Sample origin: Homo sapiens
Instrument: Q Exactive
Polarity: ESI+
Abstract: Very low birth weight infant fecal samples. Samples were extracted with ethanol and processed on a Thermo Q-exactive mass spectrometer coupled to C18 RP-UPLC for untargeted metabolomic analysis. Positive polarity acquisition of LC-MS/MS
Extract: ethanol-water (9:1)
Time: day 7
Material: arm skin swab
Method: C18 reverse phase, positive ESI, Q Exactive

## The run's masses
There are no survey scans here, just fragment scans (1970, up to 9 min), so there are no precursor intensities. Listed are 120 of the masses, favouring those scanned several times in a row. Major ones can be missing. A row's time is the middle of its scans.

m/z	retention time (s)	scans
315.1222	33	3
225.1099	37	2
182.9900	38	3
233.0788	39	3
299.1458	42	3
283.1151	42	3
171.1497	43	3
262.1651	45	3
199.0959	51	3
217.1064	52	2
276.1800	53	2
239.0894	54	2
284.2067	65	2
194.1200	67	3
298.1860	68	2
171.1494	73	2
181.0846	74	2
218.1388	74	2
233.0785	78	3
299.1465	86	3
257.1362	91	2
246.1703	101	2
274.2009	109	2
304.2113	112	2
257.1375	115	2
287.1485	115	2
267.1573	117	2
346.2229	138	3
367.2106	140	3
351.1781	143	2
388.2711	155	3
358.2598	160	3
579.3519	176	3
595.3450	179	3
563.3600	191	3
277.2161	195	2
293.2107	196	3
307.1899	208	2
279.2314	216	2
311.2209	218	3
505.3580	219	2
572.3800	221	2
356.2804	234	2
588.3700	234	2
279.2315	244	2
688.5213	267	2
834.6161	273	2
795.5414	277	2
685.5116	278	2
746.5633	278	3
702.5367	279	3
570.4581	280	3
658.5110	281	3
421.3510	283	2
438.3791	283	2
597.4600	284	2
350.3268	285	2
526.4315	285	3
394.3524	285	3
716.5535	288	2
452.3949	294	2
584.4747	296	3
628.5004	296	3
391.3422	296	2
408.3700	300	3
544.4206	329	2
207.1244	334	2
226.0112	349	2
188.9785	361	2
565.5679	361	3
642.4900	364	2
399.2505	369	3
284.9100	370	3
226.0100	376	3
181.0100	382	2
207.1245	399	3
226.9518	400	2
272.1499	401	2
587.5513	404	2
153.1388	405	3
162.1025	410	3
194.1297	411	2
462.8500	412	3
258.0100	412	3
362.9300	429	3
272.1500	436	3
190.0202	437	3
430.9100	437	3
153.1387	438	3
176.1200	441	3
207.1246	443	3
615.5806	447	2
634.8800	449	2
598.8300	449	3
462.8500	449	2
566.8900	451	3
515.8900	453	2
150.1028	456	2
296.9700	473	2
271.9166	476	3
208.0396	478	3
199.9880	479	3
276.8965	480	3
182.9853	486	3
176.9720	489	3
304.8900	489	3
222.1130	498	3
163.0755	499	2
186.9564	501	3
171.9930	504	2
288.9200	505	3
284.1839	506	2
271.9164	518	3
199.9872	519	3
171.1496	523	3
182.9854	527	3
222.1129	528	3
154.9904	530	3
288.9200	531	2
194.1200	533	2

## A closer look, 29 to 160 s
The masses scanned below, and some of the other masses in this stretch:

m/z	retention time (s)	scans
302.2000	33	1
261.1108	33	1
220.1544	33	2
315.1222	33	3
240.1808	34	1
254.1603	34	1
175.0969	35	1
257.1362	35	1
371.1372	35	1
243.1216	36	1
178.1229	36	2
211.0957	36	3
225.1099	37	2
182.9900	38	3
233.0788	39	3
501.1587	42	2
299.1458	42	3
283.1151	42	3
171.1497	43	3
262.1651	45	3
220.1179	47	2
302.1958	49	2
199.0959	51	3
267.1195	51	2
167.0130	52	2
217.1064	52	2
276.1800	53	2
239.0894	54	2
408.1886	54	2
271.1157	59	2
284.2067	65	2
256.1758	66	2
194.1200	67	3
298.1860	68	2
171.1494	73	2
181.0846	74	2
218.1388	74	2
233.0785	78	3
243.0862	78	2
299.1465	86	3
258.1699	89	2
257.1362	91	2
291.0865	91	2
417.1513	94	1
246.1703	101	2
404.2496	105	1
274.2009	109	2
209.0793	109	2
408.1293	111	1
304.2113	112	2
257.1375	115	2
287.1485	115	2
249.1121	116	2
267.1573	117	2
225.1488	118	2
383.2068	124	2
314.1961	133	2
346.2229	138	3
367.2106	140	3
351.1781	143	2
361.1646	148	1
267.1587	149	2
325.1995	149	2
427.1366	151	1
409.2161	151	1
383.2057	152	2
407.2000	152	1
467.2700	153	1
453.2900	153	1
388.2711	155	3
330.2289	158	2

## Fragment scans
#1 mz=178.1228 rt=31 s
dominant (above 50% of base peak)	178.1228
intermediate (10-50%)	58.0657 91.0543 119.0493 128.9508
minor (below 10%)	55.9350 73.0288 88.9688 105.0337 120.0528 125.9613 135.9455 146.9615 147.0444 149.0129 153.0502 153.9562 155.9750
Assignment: C11H16NO+; most likely C11H16NO as [M]+. No structure assigned.
Possible structures for C11H16NO [M]+ (probability):
  trimethyl(phenacyl)azanium, C[N+](C)(C)CC(=O)c1ccccc1, p=0.51
  something else, p=0.49
Fragment ions:
  m/z 58.0657 C3H8N+
  m/z 91.0543 C7H7+ loss of C4H9NO
  m/z 105.0337 C7H5O+ loss of C4H11N
  m/z 119.0493 C8H7O+ loss of C3H9N
  m/z 178.1228 C11H16NO+ (precursor)

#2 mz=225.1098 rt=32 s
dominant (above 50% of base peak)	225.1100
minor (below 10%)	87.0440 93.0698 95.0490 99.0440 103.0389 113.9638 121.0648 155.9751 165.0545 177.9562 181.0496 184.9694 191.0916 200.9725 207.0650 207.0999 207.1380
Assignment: C10H18NaO4+; most likely C10H18O4 as [M+Na]+. No structure assigned.

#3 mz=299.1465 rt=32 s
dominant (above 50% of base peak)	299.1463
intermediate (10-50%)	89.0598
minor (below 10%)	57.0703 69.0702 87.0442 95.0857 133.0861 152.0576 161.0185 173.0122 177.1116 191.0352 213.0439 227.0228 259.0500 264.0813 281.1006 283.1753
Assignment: Best ion formula, uncertain: C13H24NaO6+. This scan alone may not settle the call.
Fragment ions:
  m/z 57.0703 C4H9+
  m/z 69.0702 C5H9+
  m/z 87.0442 C4H7O2+
  m/z 89.0598 C4H9O2+
  m/z 95.0857 C7H11+
  m/z 133.0861 C6H13O3+
  m/z 177.1116 C8H17O4+
  m/z 299.1463 C13H24NaO6+ (precursor)

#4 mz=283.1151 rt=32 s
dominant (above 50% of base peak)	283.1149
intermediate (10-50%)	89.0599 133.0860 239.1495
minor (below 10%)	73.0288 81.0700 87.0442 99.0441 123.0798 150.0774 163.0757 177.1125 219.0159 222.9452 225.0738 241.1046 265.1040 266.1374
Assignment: Best ion formula, uncertain: C12H20NaO6+.
Fragment ions:
  m/z 73.0288 C3H5O2+
  m/z 81.0700 C6H9+
  m/z 87.0442 C4H7O2+
  m/z 89.0599 C4H9O2+
  m/z 99.0441 C5H7O2+
  m/z 123.0798 C8H11O+
  m/z 133.0860 C6H13O3+
  m/z 163.0757 C10H11O2+
  m/z 177.1125 C8H17O4+
  m/z 225.0738 C9H14NaO5+ loss of C3H6O
  m/z 241.1046 C10H18NaO5+ loss of C2H2O
  m/z 265.1040 C12H18NaO5+ loss of H2O
  m/z 283.1149 C12H20NaO6+ (precursor)

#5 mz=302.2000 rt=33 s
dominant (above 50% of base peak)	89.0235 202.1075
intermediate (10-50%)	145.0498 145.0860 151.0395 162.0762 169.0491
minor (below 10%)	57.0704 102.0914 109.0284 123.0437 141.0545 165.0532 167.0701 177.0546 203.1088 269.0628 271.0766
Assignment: Fragments with one fitting formula: 89.0235 C3H5O3+, 57.0704 C4H9+. No formula scored well. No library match.

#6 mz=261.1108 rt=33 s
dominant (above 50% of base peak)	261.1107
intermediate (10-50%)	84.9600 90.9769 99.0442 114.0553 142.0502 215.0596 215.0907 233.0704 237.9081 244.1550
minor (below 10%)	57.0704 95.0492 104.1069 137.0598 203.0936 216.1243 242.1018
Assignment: Best ion formula, uncertain: C10H22KO5+. This ion alone may not settle the call.

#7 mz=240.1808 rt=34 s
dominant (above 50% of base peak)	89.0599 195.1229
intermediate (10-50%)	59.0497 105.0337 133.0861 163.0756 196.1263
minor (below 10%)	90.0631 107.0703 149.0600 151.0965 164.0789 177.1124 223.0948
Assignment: [M+NH4]+ of C10H22O5, probably 3,6,9,12-Tetraoxatetradecan-1-ol, CCOCCOCCOCCOCCO. Likely class: Organooxygen compounds.
Possible structures for C10H22O5 [M+NH4]+ (probability):
  3,6,9,12-Tetraoxatetradecan-1-ol, CCOCCOCCOCCOCCO, p=0.71
  something else, p=0.29
Fragment ions:
  m/z 59.0497 C3H7O+
  m/z 89.0599 C4H9O2+
  m/z 107.0703 C4H11O3+ from *OCCOCCO
  m/z 151.0965 C6H15O4+ from *OCCOCCOCCO
  m/z 177.1124 C8H17O4+
  m/z 195.1229 C8H19O5+ loss of C2H7N

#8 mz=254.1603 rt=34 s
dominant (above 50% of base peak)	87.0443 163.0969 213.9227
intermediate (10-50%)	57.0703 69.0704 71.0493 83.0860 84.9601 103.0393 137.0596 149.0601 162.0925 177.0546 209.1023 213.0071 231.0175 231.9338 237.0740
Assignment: C10H24NO6+; most likely C10H20O6 as [M+NH4]+. No structure assigned.
Fragment ions:
  m/z 57.0703 C4H9+
  m/z 69.0704 C5H9+
  m/z 71.0493 C4H7O+
  m/z 83.0860 C6H11+
  m/z 87.0443 C4H7O2+
  m/z 103.0393 C4H7O3+
  m/z 137.0596 C8H9O2+
  m/z 163.0969 C7H15O4+ loss of C3H9NO2
  m/z 209.1023 C8H17O6+ loss of C2H7N

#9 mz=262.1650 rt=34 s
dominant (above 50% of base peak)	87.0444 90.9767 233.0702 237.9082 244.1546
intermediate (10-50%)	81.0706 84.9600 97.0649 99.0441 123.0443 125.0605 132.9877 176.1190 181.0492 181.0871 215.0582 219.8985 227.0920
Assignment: Ion formula C12H24NO5+; adduct and structure open. This scan alone may not settle the call.

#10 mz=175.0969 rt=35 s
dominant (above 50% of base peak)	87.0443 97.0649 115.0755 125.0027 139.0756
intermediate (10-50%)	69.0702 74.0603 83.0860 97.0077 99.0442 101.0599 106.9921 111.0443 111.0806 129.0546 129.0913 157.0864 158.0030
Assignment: C8H15O4+; most likely C8H14O4 as [M+H]+. No structure assigned.
Fragment ions:
  m/z 69.0702 C5H9+
  m/z 83.0860 C6H11+ loss of C2H4O4
  m/z 87.0443 C4H7O2+ loss of C4H8O2
  m/z 97.0649 C6H9O+ loss of C2H6O3
  m/z 99.0442 C5H7O2+ loss of C3H8O2
  m/z 101.0599 C5H9O2+ loss of C3H6O2
  m/z 111.0443 C6H7O2+
  m/z 111.0806 C7H11O+ loss of CH2O2 + H2O
  m/z 115.0755 C6H11O2+ loss of C2H4O2
  m/z 129.0546 C6H9O3+ loss of C2H6O
  m/z 129.0913 C7H13O2+ loss of CH2O2
  m/z 139.0756 C8H11O2+ loss of 2 H2O
  m/z 157.0864 C8H13O3+ loss of H2O

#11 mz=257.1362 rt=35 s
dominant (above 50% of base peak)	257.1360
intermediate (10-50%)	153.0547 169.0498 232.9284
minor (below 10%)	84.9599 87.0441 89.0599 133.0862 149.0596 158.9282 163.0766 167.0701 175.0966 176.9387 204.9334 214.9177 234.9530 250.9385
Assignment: Fragments with one fitting formula: 89.0599 C4H9O2+, 87.0441 C4H7O2+. Possible markers: 89.0599 (polyethylene glycol unit). No formula scored well. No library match.

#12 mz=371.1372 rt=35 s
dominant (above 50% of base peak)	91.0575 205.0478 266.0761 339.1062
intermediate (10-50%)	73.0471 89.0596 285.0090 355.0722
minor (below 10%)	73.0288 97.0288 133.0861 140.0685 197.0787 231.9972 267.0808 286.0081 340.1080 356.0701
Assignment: Fragments with one fitting formula: 89.0596 C4H9O2+, 73.0288 C3H5O2+. Possible markers: 89.0596 (polyethylene glycol unit). No formula scored well. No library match.

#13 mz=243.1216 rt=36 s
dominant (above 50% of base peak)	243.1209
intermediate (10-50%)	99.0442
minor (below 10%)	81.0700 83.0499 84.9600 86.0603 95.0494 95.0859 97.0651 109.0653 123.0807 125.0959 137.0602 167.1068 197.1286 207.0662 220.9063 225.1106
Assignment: Best ion formula, uncertain: C12H19O5+. This scan alone may not settle the call.
Fragment ions:
  m/z 81.0700 C6H9+
  m/z 83.0499 C5H7O+
  m/z 95.0494 C6H7O+
  m/z 95.0859 C7H11+
  m/z 97.0651 C6H9O+
  m/z 99.0442 C5H7O2+
  m/z 109.0653 C7H9O+
  m/z 123.0807 C8H11O+
  m/z 125.0959 C8H13O+
  m/z 137.0602 C8H9O2+
  m/z 167.1068 C10H15O2+ loss of C2H4O3
  m/z 225.1106 C12H17O4+ loss of H2O
  m/z 243.1209 C12H19O5+ (precursor)

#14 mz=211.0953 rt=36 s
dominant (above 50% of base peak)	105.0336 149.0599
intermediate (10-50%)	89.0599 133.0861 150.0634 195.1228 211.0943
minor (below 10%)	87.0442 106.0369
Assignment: Best ion formula, uncertain: C11H15O4+. This scan alone may not settle the call.
Possible structures for C11H14O4 [M+H]+ (probability):
  2-(2-Hydroxyethoxy)ethyl benzoate, O=C(OCCOCCO)c1ccccc1, p=0.28
  something else, p=0.72
Fragment ions:
  m/z 89.0599 C4H9O2+
  m/z 105.0336 C7H5O+
  m/z 149.0599 C9H9O2+ loss of C2H6O2
  m/z 211.0943 C11H15O4+ (precursor)

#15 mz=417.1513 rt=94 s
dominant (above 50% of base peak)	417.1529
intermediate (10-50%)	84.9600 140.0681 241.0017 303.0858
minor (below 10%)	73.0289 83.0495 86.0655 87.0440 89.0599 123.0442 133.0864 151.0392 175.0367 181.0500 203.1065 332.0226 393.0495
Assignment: C20H26NaO8+; most likely C20H26O8 as [M+Na]+. No structure assigned. This scan alone may not settle the call.
Fragment ions:
  m/z 73.0289 C3H5O2+
  m/z 83.0495 C5H7O+
  m/z 87.0440 C4H7O2+
  m/z 89.0599 C4H9O2+
  m/z 123.0442 C7H7O2+
  m/z 133.0864 C6H13O3+
  m/z 151.0392 C8H7O3+
  m/z 175.0367 C8H8NaO3+
  m/z 181.0500 C9H9O4+
  m/z 203.1065 C13H15O2+
  m/z 417.1529 C20H26NaO8+ (precursor)

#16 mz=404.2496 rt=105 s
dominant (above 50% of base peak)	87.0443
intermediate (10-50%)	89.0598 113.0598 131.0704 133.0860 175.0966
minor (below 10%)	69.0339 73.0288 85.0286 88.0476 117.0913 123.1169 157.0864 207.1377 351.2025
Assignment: Ion formula C16H38NO10+; adduct and structure open. This ion alone may not settle the call.
Fragment ions:
  m/z 73.0288 C3H5O2+
  m/z 85.0286 C4H5O2+
  m/z 87.0443 C4H7O2+
  m/z 89.0598 C4H9O2+
  m/z 113.0598 C6H9O2+
  m/z 123.1169 C9H15+
  m/z 131.0704 C6H11O3+
  m/z 133.0860 C6H13O3+
  m/z 175.0966 C8H15O4+
  m/z 207.1377 C13H19O2+
  m/z 351.2025 C16H31O8+ loss of 2 H2O + NH3

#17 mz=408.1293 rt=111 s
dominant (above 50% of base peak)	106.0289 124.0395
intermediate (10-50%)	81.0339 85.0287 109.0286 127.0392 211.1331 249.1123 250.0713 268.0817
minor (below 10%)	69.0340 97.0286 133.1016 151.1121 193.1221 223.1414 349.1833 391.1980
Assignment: C19H22NO9+; most likely C19H21NO9 as [M+H]+. No structure assigned.
Possible structures for C19H21NO9 [M+H]+ (probability):
  COc1cc(O)ccc1OC1OC(COC(=O)c2cccnc2)C(O)C(O)C1O (in silico), p=0.10
  COc1cc(OC2OC(COC(=O)c3cccnc3)C(O)C(O)C2O)ccc1O (in silico), p=0.04
  something else, p=0.86
Fragment ions:
  m/z 69.0340 C4H5O+
  m/z 81.0339 C5H5O+
  m/z 85.0287 C4H5O2+
  m/z 97.0286 C5H5O2+
  m/z 106.0289 C6H4NO+
  m/z 109.0286 C6H5O2+
  m/z 124.0395 C6H6NO2+
  m/z 127.0392 C6H7O3+
  m/z 133.1016 C10H13+
  m/z 151.1121 C10H15O+
  m/z 193.1221 C12H17O2+
  m/z 249.1123 C14H17O4+
  m/z 250.0713 C12H12NO5+
  m/z 268.0817 C12H14NO6+

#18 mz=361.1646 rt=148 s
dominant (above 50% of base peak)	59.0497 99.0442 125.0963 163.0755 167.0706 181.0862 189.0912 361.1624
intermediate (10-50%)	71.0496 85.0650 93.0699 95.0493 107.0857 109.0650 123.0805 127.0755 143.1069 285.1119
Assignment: Ion formula C20H25O6+; adduct and structure open.
Fragment ions:
  m/z 59.0497 C3H7O+
  m/z 71.0496 C4H7O+
  m/z 85.0650 C5H9O+
  m/z 93.0699 C7H9+
  m/z 95.0493 C6H7O+
  m/z 99.0442 C5H7O2+
  m/z 107.0857 C8H11+
  m/z 109.0650 C7H9O+
  m/z 123.0805 C8H11O+
  m/z 125.0963 C8H13O+
  m/z 127.0755 C7H11O2+
  m/z 143.1069 C8H15O2+
  m/z 163.0755 C10H11O2+
  m/z 167.0706 C9H11O3+
  m/z 181.0862 C10H13O3+
  m/z 189.0912 C12H13O2+
  m/z 285.1119 C17H17O4+ loss of C3H8O2
  m/z 361.1624 C20H25O6+ (precursor)

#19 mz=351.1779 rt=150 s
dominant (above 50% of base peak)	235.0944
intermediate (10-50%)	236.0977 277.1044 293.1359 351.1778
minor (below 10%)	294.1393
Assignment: C17H28NaO6+; most likely C17H28O6 as [M+Na]+. No structure assigned. This scan alone may not settle the call.
Fragment ions:
  m/z 235.0944 C11H16NaO4+
  m/z 277.1044 C13H18NaO5+ loss of C4H10O
  m/z 293.1359 C14H22NaO5+ loss of C3H6O
  m/z 351.1778 C17H28NaO6+ (precursor)

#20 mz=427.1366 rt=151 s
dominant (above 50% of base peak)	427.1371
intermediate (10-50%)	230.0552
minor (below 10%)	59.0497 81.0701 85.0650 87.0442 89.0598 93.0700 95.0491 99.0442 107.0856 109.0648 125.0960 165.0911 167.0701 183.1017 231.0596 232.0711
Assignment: C21H24NaO8+; most likely C21H24O8 as [M+Na]+. No structure assigned.
Possible structures for C21H24O8 [M+Na]+ (probability):
  COC(=O)C=Cc1ccc(OC(CO)C(O)c2ccc(O)c(OC)c2)c(OC)c1, p=0.07
  armaosigenin, COc1cc(C(O)C(CO)Oc2c(OC)cc(C=CC=O)cc2OC)ccc1O, p=0.05
  something else, p=0.88
Fragment ions:
  m/z 59.0497 C3H7O+
  m/z 81.0701 C6H9+
  m/z 85.0650 C5H9O+
  m/z 87.0442 C4H7O2+
  m/z 89.0598 C4H9O2+
  m/z 93.0700 C7H9+
  m/z 95.0491 C6H7O+
  m/z 99.0442 C5H7O2+
  m/z 107.0856 C8H11+
  m/z 109.0648 C7H9O+
  m/z 125.0960 C8H13O+
  m/z 165.0911 C10H13O2+
  m/z 167.0701 C9H11O3+
  m/z 183.1017 C10H15O3+
  m/z 427.1371 C21H24NaO8+ (precursor)

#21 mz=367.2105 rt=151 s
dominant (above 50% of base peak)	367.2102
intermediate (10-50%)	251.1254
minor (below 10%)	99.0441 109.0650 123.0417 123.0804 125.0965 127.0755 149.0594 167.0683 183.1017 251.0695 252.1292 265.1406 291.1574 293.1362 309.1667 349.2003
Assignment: Likely magnesium adduct ion: MgC16H36O5Cl+.

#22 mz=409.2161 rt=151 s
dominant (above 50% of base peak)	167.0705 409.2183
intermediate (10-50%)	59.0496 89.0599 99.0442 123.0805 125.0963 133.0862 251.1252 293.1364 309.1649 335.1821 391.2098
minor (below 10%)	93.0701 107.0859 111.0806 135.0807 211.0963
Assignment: Fragments with one fitting formula: 107.0859 C8H11+, 93.0701 C7H9+, 89.0599 C4H9O2+, 59.0496 C3H7O+. Possible markers: 89.0599 (polyethylene glycol unit). No formula scored well. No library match.

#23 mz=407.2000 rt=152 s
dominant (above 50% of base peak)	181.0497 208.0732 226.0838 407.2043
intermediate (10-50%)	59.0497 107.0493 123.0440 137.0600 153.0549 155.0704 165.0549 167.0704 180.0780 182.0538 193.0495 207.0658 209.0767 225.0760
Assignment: C20H32NaO7+; most likely C20H32O7 as [M+Na]+. No structure assigned.
Fragment ions:
  m/z 59.0497 C3H7O+
  m/z 107.0493 C7H7O+
  m/z 123.0440 C7H7O2+
  m/z 137.0600 C8H9O2+
  m/z 153.0549 C8H9O3+
  m/z 155.0704 C8H11O3+
  m/z 165.0549 C9H9O3+
  m/z 167.0704 C9H11O3+
  m/z 181.0497 C9H9O4+
  m/z 193.0495 C10H9O4+
  m/z 207.0658 C11H11O4+
  m/z 225.0760 C11H13O5+
  m/z 407.2043 C20H32NaO7+ (precursor)

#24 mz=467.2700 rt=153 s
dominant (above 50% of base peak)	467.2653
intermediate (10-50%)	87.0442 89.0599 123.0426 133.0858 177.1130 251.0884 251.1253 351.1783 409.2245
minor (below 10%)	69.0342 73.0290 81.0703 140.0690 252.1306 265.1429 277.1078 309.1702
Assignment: Fragments with one fitting formula: 89.0599 C4H9O2+, 87.0442 C4H7O2+, 81.0703 C6H9+, 73.0290 C3H5O2+. Possible markers: 89.0599 (polyethylene glycol unit). No formula scored well. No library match.

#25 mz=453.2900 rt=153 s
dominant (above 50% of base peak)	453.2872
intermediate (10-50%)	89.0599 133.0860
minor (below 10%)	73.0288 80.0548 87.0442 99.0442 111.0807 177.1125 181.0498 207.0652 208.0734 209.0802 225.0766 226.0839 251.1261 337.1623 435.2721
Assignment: Fragments with one fitting formula: 89.0599 C4H9O2+, 87.0442 C4H7O2+, 73.0288 C3H5O2+. Possible markers: 89.0599 (polyethylene glycol unit). No formula scored well. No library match.

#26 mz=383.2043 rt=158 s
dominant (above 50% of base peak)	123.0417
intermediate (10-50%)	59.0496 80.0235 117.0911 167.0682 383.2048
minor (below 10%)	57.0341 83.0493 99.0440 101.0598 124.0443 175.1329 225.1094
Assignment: Best ion formula, uncertain: C18H32NaO7+. This ion alone may not settle the call.
Fragment ions:
  m/z 59.0496 C3H7O+
  m/z 83.0493 C5H7O+
  m/z 99.0440 C5H7O2+
  m/z 101.0598 C5H9O2+
  m/z 117.0911 C6H13O2+
  m/z 123.0417 C5H8NaO2+
  m/z 167.0682 C7H12NaO3+
  m/z 175.1329 C9H19O3+
  m/z 225.1094 C10H18NaO4+
  m/z 383.2048 C18H32NaO7+ (precursor)

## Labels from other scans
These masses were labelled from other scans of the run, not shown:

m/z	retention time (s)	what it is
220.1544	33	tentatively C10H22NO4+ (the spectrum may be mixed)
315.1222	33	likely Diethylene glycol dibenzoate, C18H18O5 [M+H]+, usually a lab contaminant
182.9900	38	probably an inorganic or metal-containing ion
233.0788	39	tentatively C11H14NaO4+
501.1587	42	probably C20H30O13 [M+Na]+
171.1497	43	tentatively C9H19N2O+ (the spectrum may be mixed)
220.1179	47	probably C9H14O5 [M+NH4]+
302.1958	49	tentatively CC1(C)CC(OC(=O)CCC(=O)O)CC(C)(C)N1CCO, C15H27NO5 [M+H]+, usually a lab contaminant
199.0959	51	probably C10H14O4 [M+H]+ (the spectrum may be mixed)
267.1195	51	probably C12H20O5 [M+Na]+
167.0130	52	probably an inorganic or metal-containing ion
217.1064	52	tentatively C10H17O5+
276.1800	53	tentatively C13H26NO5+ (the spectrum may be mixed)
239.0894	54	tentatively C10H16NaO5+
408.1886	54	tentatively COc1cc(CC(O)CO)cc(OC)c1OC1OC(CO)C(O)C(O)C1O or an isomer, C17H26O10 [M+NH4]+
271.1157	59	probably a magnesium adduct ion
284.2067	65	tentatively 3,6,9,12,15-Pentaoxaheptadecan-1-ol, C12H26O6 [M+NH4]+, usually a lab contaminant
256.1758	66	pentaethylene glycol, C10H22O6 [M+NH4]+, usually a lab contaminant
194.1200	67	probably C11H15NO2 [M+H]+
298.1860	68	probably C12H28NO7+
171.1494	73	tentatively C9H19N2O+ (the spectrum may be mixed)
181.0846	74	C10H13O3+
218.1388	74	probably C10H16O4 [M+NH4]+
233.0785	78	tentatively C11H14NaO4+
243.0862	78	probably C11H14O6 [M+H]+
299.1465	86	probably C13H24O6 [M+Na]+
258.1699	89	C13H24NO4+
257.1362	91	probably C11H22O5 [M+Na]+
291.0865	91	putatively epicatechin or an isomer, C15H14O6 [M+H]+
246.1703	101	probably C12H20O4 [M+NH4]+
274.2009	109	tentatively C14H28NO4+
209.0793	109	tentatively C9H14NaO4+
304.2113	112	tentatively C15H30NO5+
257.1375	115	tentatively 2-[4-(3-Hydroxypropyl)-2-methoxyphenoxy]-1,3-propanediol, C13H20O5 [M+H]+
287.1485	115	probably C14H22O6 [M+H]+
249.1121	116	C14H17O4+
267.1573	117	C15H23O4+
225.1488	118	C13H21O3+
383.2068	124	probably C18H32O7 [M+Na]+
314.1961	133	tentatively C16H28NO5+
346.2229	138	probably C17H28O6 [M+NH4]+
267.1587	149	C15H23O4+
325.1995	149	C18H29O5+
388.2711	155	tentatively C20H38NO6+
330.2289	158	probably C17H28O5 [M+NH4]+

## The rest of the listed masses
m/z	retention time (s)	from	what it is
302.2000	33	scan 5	unknown
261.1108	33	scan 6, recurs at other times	tentatively C10H22KO5+ (perhaps background, or a peak's tail)
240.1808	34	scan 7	likely 3,6,9,12-Tetraoxatetradecan-1-ol, C10H22O5 [M+NH4]+, usually a lab contaminant
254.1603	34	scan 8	probably C10H20O6 [M+NH4]+
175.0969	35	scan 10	probably C8H14O4 [M+H]+
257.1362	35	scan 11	unknown
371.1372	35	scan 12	unknown
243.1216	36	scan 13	tentatively C12H19O5+
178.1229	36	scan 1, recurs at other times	probably C11H16NO [M]+ (perhaps background, or a peak's tail)
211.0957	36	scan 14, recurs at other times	tentatively C11H15O4+ (perhaps background, or a peak's tail)
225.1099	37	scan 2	probably C10H18O4 [M+Na]+
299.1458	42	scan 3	tentatively C13H24NaO6+
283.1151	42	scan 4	tentatively C12H20NaO6+
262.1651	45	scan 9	probably C12H24NO5+
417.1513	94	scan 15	probably C20H26O8 [M+Na]+
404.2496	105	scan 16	probably C16H38NO10+
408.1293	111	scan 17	probably C19H21NO9 [M+H]+
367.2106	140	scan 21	probably a magnesium adduct ion
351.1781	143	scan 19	probably C17H28O6 [M+Na]+
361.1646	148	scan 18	C20H25O6+
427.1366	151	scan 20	probably C21H24O8 [M+Na]+
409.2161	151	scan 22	unknown
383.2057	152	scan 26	tentatively C18H32NaO7+
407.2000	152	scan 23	probably C20H32O7 [M+Na]+
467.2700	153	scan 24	unknown
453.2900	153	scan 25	unknown